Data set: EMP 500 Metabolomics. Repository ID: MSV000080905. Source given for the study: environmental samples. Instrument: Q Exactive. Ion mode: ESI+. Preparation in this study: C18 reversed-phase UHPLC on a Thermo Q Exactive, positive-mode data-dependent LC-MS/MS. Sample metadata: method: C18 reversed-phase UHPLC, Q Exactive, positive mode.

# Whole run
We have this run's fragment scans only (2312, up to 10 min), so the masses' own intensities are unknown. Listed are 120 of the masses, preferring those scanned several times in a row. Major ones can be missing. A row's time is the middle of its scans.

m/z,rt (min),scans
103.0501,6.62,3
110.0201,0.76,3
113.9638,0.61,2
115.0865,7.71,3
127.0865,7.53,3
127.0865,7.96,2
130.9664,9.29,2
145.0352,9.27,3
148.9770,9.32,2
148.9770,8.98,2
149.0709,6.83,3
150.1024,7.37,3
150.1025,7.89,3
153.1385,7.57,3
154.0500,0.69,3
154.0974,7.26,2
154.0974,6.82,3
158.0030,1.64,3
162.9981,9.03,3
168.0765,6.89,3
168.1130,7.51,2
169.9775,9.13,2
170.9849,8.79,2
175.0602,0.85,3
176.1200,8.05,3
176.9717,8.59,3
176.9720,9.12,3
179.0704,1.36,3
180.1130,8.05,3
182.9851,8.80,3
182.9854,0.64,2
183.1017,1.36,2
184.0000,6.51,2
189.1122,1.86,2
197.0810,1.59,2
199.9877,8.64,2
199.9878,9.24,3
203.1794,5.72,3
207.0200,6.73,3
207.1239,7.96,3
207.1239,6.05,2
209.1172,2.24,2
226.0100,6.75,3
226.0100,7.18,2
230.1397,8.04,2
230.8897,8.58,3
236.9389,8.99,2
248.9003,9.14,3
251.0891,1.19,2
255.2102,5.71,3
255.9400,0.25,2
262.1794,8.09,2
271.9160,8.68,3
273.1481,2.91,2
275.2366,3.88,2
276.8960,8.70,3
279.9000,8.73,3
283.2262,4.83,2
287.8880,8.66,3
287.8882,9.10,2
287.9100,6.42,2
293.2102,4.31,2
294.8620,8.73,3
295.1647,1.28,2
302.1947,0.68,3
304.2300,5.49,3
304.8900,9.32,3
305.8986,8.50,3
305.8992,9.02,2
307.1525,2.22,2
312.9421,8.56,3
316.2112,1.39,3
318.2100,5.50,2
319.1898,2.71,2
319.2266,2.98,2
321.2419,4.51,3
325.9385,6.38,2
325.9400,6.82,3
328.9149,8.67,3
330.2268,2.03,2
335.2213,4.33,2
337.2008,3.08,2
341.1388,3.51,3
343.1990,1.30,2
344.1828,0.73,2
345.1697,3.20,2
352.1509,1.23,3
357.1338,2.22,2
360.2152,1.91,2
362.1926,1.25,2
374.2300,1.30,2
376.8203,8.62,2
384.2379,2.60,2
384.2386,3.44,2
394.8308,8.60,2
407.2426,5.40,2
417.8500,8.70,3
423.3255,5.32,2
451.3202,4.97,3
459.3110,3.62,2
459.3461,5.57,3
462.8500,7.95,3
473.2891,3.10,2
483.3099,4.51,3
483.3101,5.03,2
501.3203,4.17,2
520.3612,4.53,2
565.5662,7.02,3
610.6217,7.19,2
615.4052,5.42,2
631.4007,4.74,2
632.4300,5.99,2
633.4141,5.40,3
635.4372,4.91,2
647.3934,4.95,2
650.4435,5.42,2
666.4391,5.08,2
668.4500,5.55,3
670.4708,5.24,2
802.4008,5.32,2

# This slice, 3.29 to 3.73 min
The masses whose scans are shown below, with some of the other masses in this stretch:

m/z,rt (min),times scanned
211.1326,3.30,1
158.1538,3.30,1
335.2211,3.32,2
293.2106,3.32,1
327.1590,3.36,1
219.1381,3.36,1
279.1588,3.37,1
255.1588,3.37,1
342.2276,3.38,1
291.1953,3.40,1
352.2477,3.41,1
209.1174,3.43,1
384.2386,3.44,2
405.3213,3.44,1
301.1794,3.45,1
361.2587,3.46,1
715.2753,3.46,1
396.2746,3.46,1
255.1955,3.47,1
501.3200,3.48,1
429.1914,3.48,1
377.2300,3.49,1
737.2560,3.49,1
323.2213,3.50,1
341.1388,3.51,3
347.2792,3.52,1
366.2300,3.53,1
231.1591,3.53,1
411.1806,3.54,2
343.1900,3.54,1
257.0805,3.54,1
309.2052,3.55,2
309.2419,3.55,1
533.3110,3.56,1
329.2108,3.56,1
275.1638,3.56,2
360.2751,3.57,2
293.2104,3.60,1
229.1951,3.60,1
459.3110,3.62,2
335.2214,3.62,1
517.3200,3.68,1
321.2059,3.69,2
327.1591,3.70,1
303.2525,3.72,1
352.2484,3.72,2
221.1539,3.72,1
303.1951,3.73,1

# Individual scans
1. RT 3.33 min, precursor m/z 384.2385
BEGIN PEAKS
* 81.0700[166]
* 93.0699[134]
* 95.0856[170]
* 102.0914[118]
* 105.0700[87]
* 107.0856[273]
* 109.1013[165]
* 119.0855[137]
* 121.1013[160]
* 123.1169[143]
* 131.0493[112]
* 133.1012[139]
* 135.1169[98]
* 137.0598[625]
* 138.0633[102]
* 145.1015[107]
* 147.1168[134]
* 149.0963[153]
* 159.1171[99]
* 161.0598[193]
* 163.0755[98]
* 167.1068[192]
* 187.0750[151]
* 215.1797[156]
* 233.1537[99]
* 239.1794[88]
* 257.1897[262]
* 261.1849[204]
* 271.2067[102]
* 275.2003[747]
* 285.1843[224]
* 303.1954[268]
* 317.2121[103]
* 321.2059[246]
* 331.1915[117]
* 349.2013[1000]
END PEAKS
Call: Ion C20H34NO6+, likely [M+NH4]+ of C20H30O6; structure open. This scan alone may not settle the call. Confidence 0.82.
Annotated peaks: m/z 81.0700 C6H9+ | m/z 93.0699 C7H9+ | m/z 95.0856 C7H11+ | m/z 105.0700 C8H9+ | m/z 107.0856 C8H11+ | m/z 109.1013 C8H13+ | m/z 119.0855 C9H11+ | m/z 123.1169 C9H15+ | m/z 131.0493 C9H7O+ | m/z 135.1169 C10H15+ | m/z 137.0598 C8H9O2+ | m/z 149.0963 C10H13O+ | m/z 161.0598 C10H9O2+ | m/z 163.0755 C10H11O2+ | m/z 167.1068 C10H15O2+ | m/z 187.0750 C12H11O2+ | m/z 215.1797 C16H23+ | m/z 233.1537 C15H21O2+ | m/z 239.1794 C18H23+ | m/z 257.1897 C18H25O+ | m/z 261.1849 C17H25O2+ | m/z 271.2067 C19H27O+ | m/z 275.2003 C18H27O2+ | m/z 285.1843 C19H25O2+ | m/z 303.1954 C19H27O3+ | m/z 321.2059 C19H29O4+ (loss of CH5NO2) | m/z 331.1915 C20H27O4+ (loss of 2 H2O + NH3) | m/z 349.2013 C20H29O5+ (loss of H2O + NH3)

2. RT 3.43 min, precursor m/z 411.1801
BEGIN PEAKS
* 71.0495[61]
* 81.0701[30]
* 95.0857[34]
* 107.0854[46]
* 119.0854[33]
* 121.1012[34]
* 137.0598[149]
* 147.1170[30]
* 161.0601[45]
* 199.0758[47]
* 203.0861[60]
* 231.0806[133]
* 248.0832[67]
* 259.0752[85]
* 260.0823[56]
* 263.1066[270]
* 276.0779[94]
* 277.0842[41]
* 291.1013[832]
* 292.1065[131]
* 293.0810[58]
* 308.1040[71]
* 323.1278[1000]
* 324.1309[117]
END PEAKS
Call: Ion C24H27O6+, likely [M+H]+ of C24H26O6; structure open. Confidence 0.76.
Annotated peaks: m/z 71.0495 C4H7O+ | m/z 107.0854 C8H11+ | m/z 137.0598 C8H9O2+ | m/z 161.0601 C10H9O2+ | m/z 199.0758 C13H11O2+ | m/z 203.0861 C16H11+ | m/z 231.0806 C17H11O+ | m/z 263.1066 C18H15O2+ | m/z 291.1013 C19H15O3+ | m/z 293.0810 C18H13O4+ | m/z 323.1278 C20H19O4+ (loss of C4H8O2)

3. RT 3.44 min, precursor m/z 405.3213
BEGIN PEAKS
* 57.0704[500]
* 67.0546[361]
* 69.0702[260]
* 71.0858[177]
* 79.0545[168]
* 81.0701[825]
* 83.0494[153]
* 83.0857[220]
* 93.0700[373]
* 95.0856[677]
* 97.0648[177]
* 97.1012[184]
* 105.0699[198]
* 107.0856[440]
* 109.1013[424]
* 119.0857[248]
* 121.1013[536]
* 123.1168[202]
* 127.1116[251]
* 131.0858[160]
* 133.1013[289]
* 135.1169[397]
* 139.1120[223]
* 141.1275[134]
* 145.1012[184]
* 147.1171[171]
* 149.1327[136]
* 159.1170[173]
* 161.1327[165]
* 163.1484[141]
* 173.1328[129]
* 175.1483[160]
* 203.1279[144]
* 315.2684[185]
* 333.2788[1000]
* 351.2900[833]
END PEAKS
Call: Ion C22H45O6+, likely [M+H]+ of C22H44O6; structure open. Confidence 0.97. Likely class: Fatty Acyls.
Possible structures for C22H44O6 [M+H]+ (probability): 3,5,10,14,15-pentahydroxy-12,16-dimethylicosan-2-one, CCCCC(C)C(O)C(O)CC(C)CC(O)CCCCC(O)CC(O)C(C)=O (0.11) | 9,10,12,13-tetrahydroxydocosanoic acid, CCCCCCCCCC(O)C(O)CC(O)C(O)CCCCCCCC(=O)O (0.06) | CCCCCCCC(O)C(O)CCC(O)C(O)CCCCCCCCC(=O)O (in silico) (0.05) | other (0.78)
Annotated peaks: m/z 57.0704 C4H9+ | m/z 67.0546 C5H7+ | m/z 69.0702 C5H9+ | m/z 71.0858 C5H11+ | m/z 79.0545 C6H7+ | m/z 81.0701 C6H9+ | m/z 83.0494 C5H7O+ | m/z 83.0857 C6H11+ | m/z 93.0700 C7H9+ | m/z 95.0856 C7H11+ | m/z 97.0648 C6H9O+ | m/z 97.1012 C7H13+ | m/z 105.0699 C8H9+ | m/z 107.0856 C8H11+ | m/z 109.1013 C8H13+ | m/z 119.0857 C9H11+ | m/z 123.1168 C9H15+ | m/z 127.1116 C8H15O+ | m/z 135.1169 C10H15+ | m/z 139.1120 C9H15O+ | m/z 141.1275 C9H17O+ | m/z 149.1327 C11H17+ | m/z 161.1327 C12H17+ | m/z 163.1484 C12H19+ | m/z 173.1328 C13H17+ | m/z 175.1483 C13H19+ | m/z 203.1279 C10H19O4+ | m/z 315.2684 C22H35O+ | m/z 333.2788 C22H37O2+ | m/z 351.2900 C22H39O3+ (loss of 3 H2O)

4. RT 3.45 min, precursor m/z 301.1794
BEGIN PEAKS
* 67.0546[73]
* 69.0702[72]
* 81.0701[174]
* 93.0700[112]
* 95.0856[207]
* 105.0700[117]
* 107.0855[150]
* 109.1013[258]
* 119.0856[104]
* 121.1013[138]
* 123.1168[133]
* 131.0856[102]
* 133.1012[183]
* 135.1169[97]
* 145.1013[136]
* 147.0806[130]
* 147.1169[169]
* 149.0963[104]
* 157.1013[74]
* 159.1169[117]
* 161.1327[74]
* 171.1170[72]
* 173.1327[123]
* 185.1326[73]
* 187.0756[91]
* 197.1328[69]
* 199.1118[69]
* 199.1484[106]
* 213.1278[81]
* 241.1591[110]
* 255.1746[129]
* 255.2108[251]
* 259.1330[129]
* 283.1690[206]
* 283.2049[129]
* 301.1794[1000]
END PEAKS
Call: The ion is C19H25O3+. Confidence 1.00.
Annotated peaks: m/z 67.0546 C5H7+ | m/z 69.0702 C5H9+ | m/z 81.0701 C6H9+ | m/z 93.0700 C7H9+ | m/z 95.0856 C7H11+ | m/z 105.0700 C8H9+ | m/z 107.0855 C8H11+ | m/z 109.1013 C8H13+ | m/z 119.0856 C9H11+ | m/z 123.1168 C9H15+ | m/z 135.1169 C10H15+ | m/z 147.0806 C10H11O+ | m/z 149.0963 C10H13O+ | m/z 157.1013 C12H13+ | m/z 161.1327 C12H17+ | m/z 171.1170 C13H15+ | m/z 173.1327 C13H17+ | m/z 185.1326 C14H17+ | m/z 187.0756 C12H11O2+ | m/z 197.1328 C15H17+ | m/z 199.1118 C14H15O+ | m/z 199.1484 C15H19+ | m/z 213.1278 C15H17O+ (loss of C4H8O2) | m/z 241.1591 C17H21O+ (loss of C2H4O2) | m/z 255.1746 C18H23O+ (loss of CH2O2) | m/z 259.1330 C16H19O3+ (loss of C3H6) | m/z 283.1690 C19H23O2+ (loss of H2O) | m/z 301.1794 C19H25O3+ precursor

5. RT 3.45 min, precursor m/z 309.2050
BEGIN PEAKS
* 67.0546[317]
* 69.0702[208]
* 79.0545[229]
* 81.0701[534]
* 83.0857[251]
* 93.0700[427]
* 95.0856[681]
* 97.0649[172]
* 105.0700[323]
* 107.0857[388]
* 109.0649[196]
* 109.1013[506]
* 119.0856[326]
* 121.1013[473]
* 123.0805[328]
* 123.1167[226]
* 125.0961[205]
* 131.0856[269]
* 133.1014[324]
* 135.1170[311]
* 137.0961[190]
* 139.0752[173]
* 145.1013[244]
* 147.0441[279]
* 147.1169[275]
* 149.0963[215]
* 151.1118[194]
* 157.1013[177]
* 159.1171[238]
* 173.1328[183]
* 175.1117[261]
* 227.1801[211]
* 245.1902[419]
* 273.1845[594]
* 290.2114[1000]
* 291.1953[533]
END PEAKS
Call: Mass differences fit H2O to 291.1953, 2 H2O to 273.1845, CH2O2 + H2O to 245.1902. Fragments with one fitting formula: 173.1328 C13H17+, 151.1118 C10H15O+, 149.0963 C10H13O+, 137.0961 C9H13O+, 135.1170 C10H15+, 123.1167 C9H15+, 123.0805 C8H11O+, 119.0856 C9H11+, 109.1013 C8H13+, 109.0649 C7H9O+, 107.0857 C8H11+, 105.0700 C8H9+, 97.0649 C6H9O+, 95.0856 C7H11+, 93.0700 C7H9+, 83.0857 C6H11+, 81.0701 C6H9+, 79.0545 C6H7+, 69.0702 C5H9+, 67.0546 C5H7+.

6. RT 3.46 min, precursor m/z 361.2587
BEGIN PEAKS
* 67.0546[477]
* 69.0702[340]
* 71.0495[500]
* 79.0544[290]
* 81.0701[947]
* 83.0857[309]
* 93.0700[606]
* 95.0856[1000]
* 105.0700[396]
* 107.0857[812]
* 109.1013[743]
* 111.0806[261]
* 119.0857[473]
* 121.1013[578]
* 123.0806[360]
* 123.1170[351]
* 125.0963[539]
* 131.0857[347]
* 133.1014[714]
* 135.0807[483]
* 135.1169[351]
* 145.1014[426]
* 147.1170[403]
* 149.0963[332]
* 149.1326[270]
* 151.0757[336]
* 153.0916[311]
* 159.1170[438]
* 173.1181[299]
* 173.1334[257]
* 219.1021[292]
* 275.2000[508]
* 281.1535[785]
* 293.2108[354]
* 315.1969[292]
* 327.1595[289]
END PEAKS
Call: Ion C19H37O6+, likely [M+H]+ of C19H36O6; structure open. Confidence 0.95.
Annotated peaks: m/z 67.0546 C5H7+ | m/z 69.0702 C5H9+ | m/z 71.0495 C4H7O+ | m/z 79.0544 C6H7+ | m/z 81.0701 C6H9+ | m/z 83.0857 C6H11+ | m/z 93.0700 C7H9+ | m/z 95.0856 C7H11+ | m/z 105.0700 C8H9+ | m/z 107.0857 C8H11+ | m/z 109.1013 C8H13+ | m/z 111.0806 C7H11O+ | m/z 119.0857 C9H11+ | m/z 123.0806 C8H11O+ | m/z 123.1170 C9H15+ | m/z 125.0963 C8H13O+ | m/z 135.0807 C9H11O+ | m/z 135.1169 C10H15+ | m/z 149.0963 C10H13O+ | m/z 149.1326 C11H17+ | m/z 151.0757 C9H11O2+ | m/z 153.0916 C9H13O2+ | m/z 173.1181 C9H17O3+ | m/z 173.1334 C13H17+ | m/z 275.2000 C18H27O2+ | m/z 293.2108 C18H29O3+

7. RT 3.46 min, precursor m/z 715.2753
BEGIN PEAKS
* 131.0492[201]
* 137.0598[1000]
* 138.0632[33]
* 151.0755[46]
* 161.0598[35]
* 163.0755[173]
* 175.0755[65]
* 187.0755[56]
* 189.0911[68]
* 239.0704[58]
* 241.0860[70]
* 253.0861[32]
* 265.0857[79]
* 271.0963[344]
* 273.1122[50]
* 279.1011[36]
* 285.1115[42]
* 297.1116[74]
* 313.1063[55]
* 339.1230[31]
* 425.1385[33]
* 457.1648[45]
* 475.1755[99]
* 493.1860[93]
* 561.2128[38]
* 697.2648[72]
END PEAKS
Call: Ion C40H43O12+, likely [M+H]+ of C40H42O12; structure open. Confidence 0.94. Likely class: Furanoid lignans.
Annotated peaks: m/z 131.0492 C9H7O+ | m/z 137.0598 C8H9O2+ | m/z 151.0755 C9H11O2+ | m/z 163.0755 C10H11O2+ | m/z 175.0755 C11H11O2+ | m/z 187.0755 C12H11O2+ | m/z 189.0911 C12H13O2+ | m/z 239.0704 C15H11O3+ | m/z 241.0860 C15H13O3+ | m/z 265.0857 C17H13O3+ | m/z 271.0963 C16H15O4+ | m/z 273.1122 C16H17O4+ | m/z 285.1115 C17H17O4+ | m/z 297.1116 C18H17O4+ | m/z 313.1063 C18H17O5+ | m/z 457.1648 C28H25O6+ | m/z 475.1755 C28H27O7+ | m/z 493.1860 C28H29O8+ | m/z 697.2648 C40H41O11+ (loss of H2O)

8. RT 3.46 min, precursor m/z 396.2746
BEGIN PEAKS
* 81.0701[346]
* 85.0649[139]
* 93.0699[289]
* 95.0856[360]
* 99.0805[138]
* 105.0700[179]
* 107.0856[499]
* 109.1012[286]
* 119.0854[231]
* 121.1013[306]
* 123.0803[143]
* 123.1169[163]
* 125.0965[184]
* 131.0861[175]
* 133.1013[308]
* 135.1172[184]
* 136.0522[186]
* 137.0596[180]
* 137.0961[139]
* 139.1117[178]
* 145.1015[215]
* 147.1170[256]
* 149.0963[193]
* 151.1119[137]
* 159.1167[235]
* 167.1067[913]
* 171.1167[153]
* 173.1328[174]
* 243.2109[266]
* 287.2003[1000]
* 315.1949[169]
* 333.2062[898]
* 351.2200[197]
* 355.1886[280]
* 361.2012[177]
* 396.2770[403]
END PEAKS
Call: Ion C22H38NO5+, likely [M+NH4]+ of C22H34O5; structure open. Confidence 0.94.
Annotated peaks: m/z 81.0701 C6H9+ | m/z 85.0649 C5H9O+ | m/z 93.0699 C7H9+ | m/z 95.0856 C7H11+ | m/z 99.0805 C6H11O+ | m/z 105.0700 C8H9+ | m/z 107.0856 C8H11+ | m/z 109.1012 C8H13+ | m/z 119.0854 C9H11+ | m/z 123.0803 C8H11O+ | m/z 123.1169 C9H15+ | m/z 125.0965 C8H13O+ | m/z 135.1172 C10H15+ | m/z 136.0522 C8H8O2+• | m/z 137.0596 C8H9O2+ | m/z 137.0961 C9H13O+ | m/z 139.1117 C9H15O+ | m/z 149.0963 C10H13O+ | m/z 151.1119 C10H15O+ | m/z 167.1067 C10H15O2+ | m/z 171.1167 C13H15+ | m/z 173.1328 C13H17+ | m/z 243.2109 C18H27+ | m/z 287.2003 C19H27O2+ | m/z 315.1949 C20H27O3+ | m/z 333.2062 C20H29O4+ | m/z 396.2770 C22H38NO5+ precursor

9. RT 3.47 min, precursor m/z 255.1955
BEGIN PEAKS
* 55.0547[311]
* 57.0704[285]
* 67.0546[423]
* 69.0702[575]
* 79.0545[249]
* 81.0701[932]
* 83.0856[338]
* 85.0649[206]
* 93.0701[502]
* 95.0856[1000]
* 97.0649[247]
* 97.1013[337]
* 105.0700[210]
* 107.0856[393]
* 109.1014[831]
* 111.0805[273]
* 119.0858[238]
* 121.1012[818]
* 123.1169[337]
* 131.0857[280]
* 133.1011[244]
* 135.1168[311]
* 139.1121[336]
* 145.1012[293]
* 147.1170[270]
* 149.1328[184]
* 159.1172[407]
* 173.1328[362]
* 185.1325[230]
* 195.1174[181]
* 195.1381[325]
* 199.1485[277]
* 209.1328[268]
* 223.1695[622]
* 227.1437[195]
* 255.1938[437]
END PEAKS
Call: [M+H-H2O]+ of C15H28O4; a weak lead is 14-methoxy-14-oxotetradecanoic acid, COC(=O)CCCCCCCCCCCCC(=O)O or something close to it. Confidence 0.51.
Possible structures for C15H28O4 [M+H-H2O]+ (probability): 14-methoxy-14-oxotetradecanoic acid, COC(=O)CCCCCCCCCCCCC(=O)O (0.24) | other (0.76)
Annotated peaks: m/z 55.0547 C4H7+ | m/z 57.0704 C4H9+ | m/z 67.0546 C5H7+ | m/z 69.0702 C5H9+ | m/z 79.0545 C6H7+ | m/z 81.0701 C6H9+ | m/z 83.0856 C6H11+ | m/z 85.0649 C5H9O+ | m/z 93.0701 C7H9+ | m/z 95.0856 C7H11+ | m/z 97.0649 C6H9O+ | m/z 97.1013 C7H13+ | m/z 105.0700 C8H9+ | m/z 107.0856 C8H11+ | m/z 109.1014 C8H13+ | m/z 111.0805 C7H11O+ | m/z 119.0858 C9H11+ | m/z 123.1169 C9H15+ | m/z 135.1168 C10H15+ | m/z 139.1121 C9H15O+ | m/z 149.1328 C11H17+ | m/z 173.1328 C13H17+ | m/z 185.1325 C14H17+ | m/z 195.1381 C12H19O2+ (loss of C3H8O) | m/z 223.1695 C14H23O2+ (loss of CH4O) | m/z 255.1938 C15H27O3+ precursor

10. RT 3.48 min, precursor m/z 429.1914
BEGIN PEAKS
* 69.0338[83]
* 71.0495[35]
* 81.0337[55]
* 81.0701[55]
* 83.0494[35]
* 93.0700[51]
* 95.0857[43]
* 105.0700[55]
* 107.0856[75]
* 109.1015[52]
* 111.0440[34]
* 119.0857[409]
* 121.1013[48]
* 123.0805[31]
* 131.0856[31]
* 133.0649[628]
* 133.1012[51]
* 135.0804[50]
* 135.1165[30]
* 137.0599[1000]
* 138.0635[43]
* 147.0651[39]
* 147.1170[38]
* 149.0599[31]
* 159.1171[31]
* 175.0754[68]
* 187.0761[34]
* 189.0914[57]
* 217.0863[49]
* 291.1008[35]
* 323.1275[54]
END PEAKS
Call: Ion formula probably C24H29O7+. Confidence 0.57.
Annotated peaks: m/z 69.0338 C4H5O+ | m/z 81.0337 C5H5O+ | m/z 81.0701 C6H9+ | m/z 93.0700 C7H9+ | m/z 95.0857 C7H11+ | m/z 105.0700 C8H9+ | m/z 107.0856 C8H11+ | m/z 109.1015 C8H13+ | m/z 119.0857 C9H11+ | m/z 133.0649 C9H9O+ | m/z 135.0804 C9H11O+ | m/z 137.0599 C8H9O2+ | m/z 175.0754 C11H11O2+ | m/z 189.0914 C12H13O2+ | m/z 217.0863 C13H13O3+ | m/z 323.1275 C20H19O4+

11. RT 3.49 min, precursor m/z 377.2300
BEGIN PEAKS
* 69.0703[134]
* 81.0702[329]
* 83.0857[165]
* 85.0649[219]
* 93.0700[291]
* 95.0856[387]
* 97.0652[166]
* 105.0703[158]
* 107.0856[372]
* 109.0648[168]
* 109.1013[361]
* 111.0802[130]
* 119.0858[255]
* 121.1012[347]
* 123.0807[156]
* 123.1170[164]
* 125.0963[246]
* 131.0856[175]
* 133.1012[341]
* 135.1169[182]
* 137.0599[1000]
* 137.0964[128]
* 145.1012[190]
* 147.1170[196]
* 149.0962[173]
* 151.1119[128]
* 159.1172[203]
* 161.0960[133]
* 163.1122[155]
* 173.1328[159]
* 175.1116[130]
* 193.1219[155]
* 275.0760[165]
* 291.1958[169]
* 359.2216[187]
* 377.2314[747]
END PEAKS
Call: Ion formula probably C20H34NaO5+. Confidence 0.53.
Annotated peaks: m/z 69.0703 C5H9+ | m/z 81.0702 C6H9+ | m/z 83.0857 C6H11+ | m/z 85.0649 C5H9O+ | m/z 93.0700 C7H9+ | m/z 95.0856 C7H11+ | m/z 97.0652 C6H9O+ | m/z 105.0703 C8H9+ | m/z 107.0856 C8H11+ | m/z 109.0648 C7H9O+ | m/z 109.1013 C8H13+ | m/z 111.0802 C7H11O+ | m/z 119.0858 C9H11+ | m/z 123.0807 C8H11O+ | m/z 123.1170 C9H15+ | m/z 125.0963 C8H13O+ | m/z 135.1169 C10H15+ | m/z 137.0599 C8H9O2+ | m/z 137.0964 C9H13O+ | m/z 149.0962 C10H13O+ | m/z 151.1119 C10H15O+ | m/z 161.0960 C11H13O+ | m/z 163.1122 C11H15O+ | m/z 173.1328 C13H17+ | m/z 175.1116 C12H15O+ | m/z 193.1219 C12H17O2+ | m/z 291.1958 C18H27O3+ | m/z 377.2314 C20H34NaO5+ precursor

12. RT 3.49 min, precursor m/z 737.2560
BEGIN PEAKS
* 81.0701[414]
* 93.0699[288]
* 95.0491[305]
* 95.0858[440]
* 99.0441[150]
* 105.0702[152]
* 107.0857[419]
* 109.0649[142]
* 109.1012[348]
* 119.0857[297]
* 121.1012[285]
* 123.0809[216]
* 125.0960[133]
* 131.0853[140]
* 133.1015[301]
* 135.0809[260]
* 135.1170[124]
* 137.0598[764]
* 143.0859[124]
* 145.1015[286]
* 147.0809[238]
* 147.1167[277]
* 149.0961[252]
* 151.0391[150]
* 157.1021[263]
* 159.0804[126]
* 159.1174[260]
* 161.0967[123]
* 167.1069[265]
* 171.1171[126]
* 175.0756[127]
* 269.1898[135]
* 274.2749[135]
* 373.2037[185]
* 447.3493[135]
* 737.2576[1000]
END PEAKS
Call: Elutes with scan 7, and together they fit one molecule, C40H42O12, as [M+H]+ there and [M+Na]+ here. So this ion is probably C40H42NaO12+.
Annotated peaks: m/z 81.0701 C6H9+ | m/z 93.0699 C7H9+ | m/z 95.0491 C6H7O+ | m/z 95.0858 C7H11+ | m/z 99.0441 C5H7O2+ | m/z 105.0702 C8H9+ | m/z 107.0857 C8H11+ | m/z 109.0649 C7H9O+ | m/z 109.1012 C8H13+ | m/z 119.0857 C9H11+ | m/z 123.0809 C8H11O+ | m/z 125.0960 C8H13O+ | m/z 135.0809 C9H11O+ | m/z 135.1170 C10H15+ | m/z 137.0598 C8H9O2+ | m/z 143.0859 C11H11+ | m/z 147.0809 C10H11O+ | m/z 149.0961 C10H13O+ | m/z 151.0391 C8H7O3+ | m/z 157.1021 C12H13+ | m/z 159.0804 C11H11O+ | m/z 161.0967 C11H13O+ | m/z 167.1069 C10H15O2+ | m/z 171.1171 C13H15+ | m/z 175.0756 C11H11O2+ | m/z 269.1898 C19H25O+ | m/z 737.2576 C40H42NaO12+ precursor

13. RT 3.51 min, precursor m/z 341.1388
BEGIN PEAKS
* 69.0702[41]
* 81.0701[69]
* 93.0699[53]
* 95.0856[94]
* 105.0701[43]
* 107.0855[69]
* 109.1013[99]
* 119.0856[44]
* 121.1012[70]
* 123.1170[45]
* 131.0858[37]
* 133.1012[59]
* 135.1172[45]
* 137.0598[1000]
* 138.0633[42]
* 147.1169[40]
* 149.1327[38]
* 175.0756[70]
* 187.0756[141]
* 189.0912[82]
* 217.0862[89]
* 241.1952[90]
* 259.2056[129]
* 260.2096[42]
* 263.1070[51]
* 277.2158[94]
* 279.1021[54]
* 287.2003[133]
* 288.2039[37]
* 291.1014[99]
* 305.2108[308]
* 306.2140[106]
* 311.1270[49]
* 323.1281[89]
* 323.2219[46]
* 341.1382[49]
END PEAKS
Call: The ion is C20H21O5+. This scan alone may not settle the call. Confidence 0.97.
Annotated peaks: m/z 69.0702 C5H9+ | m/z 81.0701 C6H9+ | m/z 93.0699 C7H9+ | m/z 95.0856 C7H11+ | m/z 105.0701 C8H9+ | m/z 107.0855 C8H11+ | m/z 109.1013 C8H13+ | m/z 119.0856 C9H11+ | m/z 123.1170 C9H15+ | m/z 135.1172 C10H15+ | m/z 137.0598 C8H9O2+ | m/z 175.0756 C11H11O2+ | m/z 187.0756 C12H11O2+ | m/z 189.0912 C12H13O2+ | m/z 217.0862 C13H13O3+ | m/z 263.1070 C18H15O2+ (loss of C2H6O3) | m/z 279.1021 C18H15O3+ (loss of C2H6O2) | m/z 291.1014 C19H15O3+ | m/z 311.1270 C19H19O4+ (loss of CH2O) | m/z 323.1281 C20H19O4+ (loss of H2O) | m/z 341.1382 C20H21O5+ precursor

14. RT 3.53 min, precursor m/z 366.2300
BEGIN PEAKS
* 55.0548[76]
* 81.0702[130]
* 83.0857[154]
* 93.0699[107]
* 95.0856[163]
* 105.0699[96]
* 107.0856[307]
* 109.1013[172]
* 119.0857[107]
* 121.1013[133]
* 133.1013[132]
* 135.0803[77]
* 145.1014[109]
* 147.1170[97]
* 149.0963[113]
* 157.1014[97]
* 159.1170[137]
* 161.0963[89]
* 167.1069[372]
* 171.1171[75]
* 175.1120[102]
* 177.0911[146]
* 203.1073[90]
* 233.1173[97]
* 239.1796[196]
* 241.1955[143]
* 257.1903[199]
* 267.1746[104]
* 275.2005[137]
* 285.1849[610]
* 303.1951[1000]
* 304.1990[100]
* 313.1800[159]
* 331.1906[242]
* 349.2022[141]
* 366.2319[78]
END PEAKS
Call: Ion formula probably C17H36NO5S+. This ion alone may not settle the call.

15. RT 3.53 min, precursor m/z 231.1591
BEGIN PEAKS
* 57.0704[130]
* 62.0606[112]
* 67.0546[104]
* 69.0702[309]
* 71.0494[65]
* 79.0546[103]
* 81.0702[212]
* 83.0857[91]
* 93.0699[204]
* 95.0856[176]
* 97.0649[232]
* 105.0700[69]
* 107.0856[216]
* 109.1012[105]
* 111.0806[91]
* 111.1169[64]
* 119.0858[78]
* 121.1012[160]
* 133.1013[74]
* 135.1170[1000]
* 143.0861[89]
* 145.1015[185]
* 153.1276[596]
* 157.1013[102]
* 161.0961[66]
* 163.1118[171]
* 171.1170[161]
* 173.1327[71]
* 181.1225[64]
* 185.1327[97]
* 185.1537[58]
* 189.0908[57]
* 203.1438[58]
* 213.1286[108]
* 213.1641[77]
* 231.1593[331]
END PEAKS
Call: [M+H]+ of C12H22O4; a weak lead is 11-methoxy-11-oxoundecanoic acid, COC(=O)CCCCCCCCCC(=O)O or something close to it. Confidence 0.51.
Possible structures for C12H22O4 [M+H]+ (probability): 11-methoxy-11-oxoundecanoic acid, COC(=O)CCCCCCCCCC(=O)O (0.22) | Dodecanedioic acid, O=C(O)CCCCCCCCCCC(=O)O (0.13) | other (0.65)
Annotated peaks: m/z 57.0704 C4H9+ | m/z 67.0546 C5H7+ | m/z 69.0702 C5H9+ | m/z 71.0494 C4H7O+ | m/z 79.0546 C6H7+ | m/z 81.0702 C6H9+ | m/z 83.0857 C6H11+ | m/z 93.0699 C7H9+ | m/z 95.0856 C7H11+ | m/z 97.0649 C6H9O+ | m/z 105.0700 C8H9+ | m/z 107.0856 C8H11+ | m/z 109.1012 C8H13+ | m/z 111.0806 C7H11O+ | m/z 111.1169 C8H15+ | m/z 119.0858 C9H11+ | m/z 135.1170 C10H15+ | m/z 143.0861 C11H11+ | m/z 153.1276 C10H17O+ (loss of C2H6O3) | m/z 161.0961 C11H13O+ | m/z 163.1118 C11H15O+ | m/z 181.1225 C11H17O2+ | m/z 185.1537 C11H21O2+ (loss of CH2O2) | m/z 231.1593 C12H23O4+ precursor

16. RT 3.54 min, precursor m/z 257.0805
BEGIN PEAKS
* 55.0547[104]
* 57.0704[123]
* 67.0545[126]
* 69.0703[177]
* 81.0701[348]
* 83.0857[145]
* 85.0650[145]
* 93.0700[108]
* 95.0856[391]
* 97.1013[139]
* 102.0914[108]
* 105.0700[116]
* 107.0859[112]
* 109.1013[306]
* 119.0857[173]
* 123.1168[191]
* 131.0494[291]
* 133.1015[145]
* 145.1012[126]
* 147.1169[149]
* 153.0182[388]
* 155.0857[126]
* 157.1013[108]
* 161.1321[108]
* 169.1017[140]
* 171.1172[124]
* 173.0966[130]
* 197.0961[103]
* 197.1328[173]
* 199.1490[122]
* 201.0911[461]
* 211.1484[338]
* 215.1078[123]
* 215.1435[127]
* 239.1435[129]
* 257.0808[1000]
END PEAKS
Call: Ion formula probably C15H13O4+.

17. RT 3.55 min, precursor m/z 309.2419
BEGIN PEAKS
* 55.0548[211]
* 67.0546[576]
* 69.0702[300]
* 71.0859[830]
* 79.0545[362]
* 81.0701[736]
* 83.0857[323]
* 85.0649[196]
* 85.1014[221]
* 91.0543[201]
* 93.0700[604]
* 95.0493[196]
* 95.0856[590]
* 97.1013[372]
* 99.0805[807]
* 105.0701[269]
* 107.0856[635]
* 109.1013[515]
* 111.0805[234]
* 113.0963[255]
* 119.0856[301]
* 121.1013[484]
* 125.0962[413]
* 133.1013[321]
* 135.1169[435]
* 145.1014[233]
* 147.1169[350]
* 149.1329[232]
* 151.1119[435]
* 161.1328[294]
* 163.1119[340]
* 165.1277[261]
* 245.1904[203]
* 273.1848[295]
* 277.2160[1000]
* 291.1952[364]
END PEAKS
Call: Tentatively the lipid FA 18:3;O methyl ester (C19H32O3, [M+H]+). Confidence 0.62.
Annotated peaks: m/z 55.0548 C4H7+ | m/z 67.0546 C5H7+ | m/z 69.0702 C5H9+ | m/z 71.0859 C5H11+ | m/z 79.0545 C6H7+ | m/z 81.0701 C6H9+ | m/z 83.0857 C6H11+ | m/z 85.0649 C5H9O+ | m/z 85.1014 C6H13+ | m/z 91.0543 C7H7+ | m/z 93.0700 C7H9+ | m/z 95.0493 C6H7O+ | m/z 95.0856 C7H11+ | m/z 97.1013 C7H13+ | m/z 99.0805 C6H11O+ | m/z 105.0701 C8H9+ | m/z 107.0856 C8H11+ | m/z 109.1013 C8H13+ | m/z 111.0805 C7H11O+ | m/z 113.0963 C7H13O+ | m/z 119.0856 C9H11+ | m/z 125.0962 C8H13O+ | m/z 135.1169 C10H15+ | m/z 149.1329 C11H17+ | m/z 151.1119 C10H15O+ | m/z 161.1328 C12H17+ | m/z 163.1119 C11H15O+ | m/z 165.1277 C11H17O+ | m/z 245.1904 C17H25O+ | m/z 277.2160 C18H29O2+ (loss of CH4O)

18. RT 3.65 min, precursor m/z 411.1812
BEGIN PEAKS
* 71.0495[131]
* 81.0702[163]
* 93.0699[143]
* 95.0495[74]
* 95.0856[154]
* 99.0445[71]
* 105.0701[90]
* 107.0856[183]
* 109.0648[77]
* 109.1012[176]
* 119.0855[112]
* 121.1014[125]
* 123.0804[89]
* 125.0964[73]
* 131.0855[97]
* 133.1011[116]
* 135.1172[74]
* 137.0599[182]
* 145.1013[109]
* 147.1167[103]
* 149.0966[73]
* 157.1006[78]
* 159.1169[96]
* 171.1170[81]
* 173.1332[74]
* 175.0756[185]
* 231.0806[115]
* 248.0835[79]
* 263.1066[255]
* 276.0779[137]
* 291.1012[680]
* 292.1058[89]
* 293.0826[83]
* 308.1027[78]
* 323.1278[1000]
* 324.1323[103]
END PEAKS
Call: Ion C24H27O6+, likely [M+H]+ of C24H26O6; structure open. Confidence 0.73.
Annotated peaks: m/z 71.0495 C4H7O+ | m/z 81.0702 C6H9+ | m/z 93.0699 C7H9+ | m/z 95.0495 C6H7O+ | m/z 95.0856 C7H11+ | m/z 99.0445 C5H7O2+ | m/z 105.0701 C8H9+ | m/z 107.0856 C8H11+ | m/z 109.0648 C7H9O+ | m/z 109.1012 C8H13+ | m/z 119.0855 C9H11+ | m/z 123.0804 C8H11O+ | m/z 125.0964 C8H13O+ | m/z 135.1172 C10H15+ | m/z 137.0599 C8H9O2+ | m/z 149.0966 C10H13O+ | m/z 157.1006 C12H13+ | m/z 171.1170 C13H15+ | m/z 173.1332 C13H17+ | m/z 175.0756 C11H11O2+ | m/z 231.0806 C17H11O+ | m/z 263.1066 C18H15O2+ | m/z 276.0779 C18H12O3+• | m/z 291.1012 C19H15O3+ | m/z 323.1278 C20H19O4+ (loss of C4H8O2)

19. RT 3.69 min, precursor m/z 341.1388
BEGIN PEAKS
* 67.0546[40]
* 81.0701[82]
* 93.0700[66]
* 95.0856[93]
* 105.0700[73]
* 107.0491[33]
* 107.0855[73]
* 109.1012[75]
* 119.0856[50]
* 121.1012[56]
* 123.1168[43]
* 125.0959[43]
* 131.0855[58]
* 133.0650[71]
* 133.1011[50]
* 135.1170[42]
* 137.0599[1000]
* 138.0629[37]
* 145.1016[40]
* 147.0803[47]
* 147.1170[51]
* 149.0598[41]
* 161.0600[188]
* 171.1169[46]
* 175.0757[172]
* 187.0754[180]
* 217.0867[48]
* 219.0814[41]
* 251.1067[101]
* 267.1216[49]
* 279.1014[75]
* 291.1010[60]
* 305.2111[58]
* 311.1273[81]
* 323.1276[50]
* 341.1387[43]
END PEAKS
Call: The ion is C20H21O5+. Confidence 1.00.
Annotated peaks: m/z 67.0546 C5H7+ | m/z 81.0701 C6H9+ | m/z 93.0700 C7H9+ | m/z 95.0856 C7H11+ | m/z 105.0700 C8H9+ | m/z 107.0855 C8H11+ | m/z 109.1012 C8H13+ | m/z 119.0856 C9H11+ | m/z 123.1168 C9H15+ | m/z 125.0959 C8H13O+ | m/z 133.0650 C9H9O+ | m/z 135.1170 C10H15+ | m/z 137.0599 C8H9O2+ | m/z 147.0803 C10H11O+ | m/z 149.0598 C9H9O2+ | m/z 161.0600 C10H9O2+ | m/z 171.1169 C13H15+ | m/z 175.0757 C11H11O2+ | m/z 187.0754 C12H11O2+ | m/z 217.0867 C13H13O3+ | m/z 219.0814 C16H11O+ | m/z 251.1067 C17H15O2+ (loss of C3H6O3) | m/z 279.1014 C18H15O3+ (loss of C2H6O2) | m/z 291.1010 C19H15O3+ | m/z 311.1273 C19H19O4+ (loss of CH2O) | m/z 323.1276 C20H19O4+ (loss of H2O) | m/z 341.1387 C20H21O5+ precursor

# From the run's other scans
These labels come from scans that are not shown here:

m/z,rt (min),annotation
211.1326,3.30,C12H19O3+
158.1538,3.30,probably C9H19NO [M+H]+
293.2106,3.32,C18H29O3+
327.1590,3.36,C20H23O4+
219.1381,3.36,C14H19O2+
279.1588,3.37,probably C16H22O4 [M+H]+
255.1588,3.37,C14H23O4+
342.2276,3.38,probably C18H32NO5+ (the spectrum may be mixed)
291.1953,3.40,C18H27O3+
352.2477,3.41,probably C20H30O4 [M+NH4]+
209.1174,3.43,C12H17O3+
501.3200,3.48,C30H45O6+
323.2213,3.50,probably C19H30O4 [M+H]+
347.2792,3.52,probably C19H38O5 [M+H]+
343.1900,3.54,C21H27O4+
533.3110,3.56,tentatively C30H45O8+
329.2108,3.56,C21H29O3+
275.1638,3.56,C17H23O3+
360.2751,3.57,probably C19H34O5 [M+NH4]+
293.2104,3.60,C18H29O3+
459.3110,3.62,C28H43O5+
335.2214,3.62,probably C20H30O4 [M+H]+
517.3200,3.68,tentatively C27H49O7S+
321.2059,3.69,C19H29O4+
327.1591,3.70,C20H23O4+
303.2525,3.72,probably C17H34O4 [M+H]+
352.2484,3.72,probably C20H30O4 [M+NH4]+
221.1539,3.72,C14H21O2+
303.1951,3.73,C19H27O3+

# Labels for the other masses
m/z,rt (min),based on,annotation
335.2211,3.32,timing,probably [M+H]+ of the molecule that gives 352.2477 (C20H30O4)
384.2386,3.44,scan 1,probably C20H30O6 [M+NH4]+
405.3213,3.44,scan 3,probably C22H44O6 [M+H]+
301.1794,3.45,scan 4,C19H25O3+
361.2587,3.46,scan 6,probably C19H36O6 [M+H]+
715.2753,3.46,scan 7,probably C40H42O12 [M+H]+
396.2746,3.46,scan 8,probably C22H34O5 [M+NH4]+
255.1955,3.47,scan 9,"tentatively 14-methoxy-14-oxotetradecanoic acid or an isomer, C15H28O4 [M+H-H2O]+"
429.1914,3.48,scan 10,tentatively C24H29O7+
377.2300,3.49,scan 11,tentatively C20H34NaO5+
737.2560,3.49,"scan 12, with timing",probably [M+Na]+ of the molecule that gives 715.2753 (C40H42O12)
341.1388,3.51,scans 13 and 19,probably C20H21O5+
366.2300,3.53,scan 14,tentatively C17H36NO5S+
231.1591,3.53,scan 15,"tentatively 11-methoxy-11-oxoundecanoic acid or an isomer, C12H22O4 [M+H]+"
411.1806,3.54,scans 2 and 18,probably C24H26O6 [M+H]+
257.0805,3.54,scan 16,tentatively C15H13O4+
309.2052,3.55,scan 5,no label
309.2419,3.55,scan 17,"tentatively FA 18:3;O methyl ester, C19H32O3 [M+H]+"
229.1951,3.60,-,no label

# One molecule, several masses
- At 3.41 min, 2 masses probably come from one molecule, C20H30O4: 352.2477 [M+NH4]+ and 335.2211 [M+H]+.
- At 3.46 min, 2 masses probably come from one molecule, C40H42O12: 715.2753 [M+H]+ and 737.2560 [M+Na]+.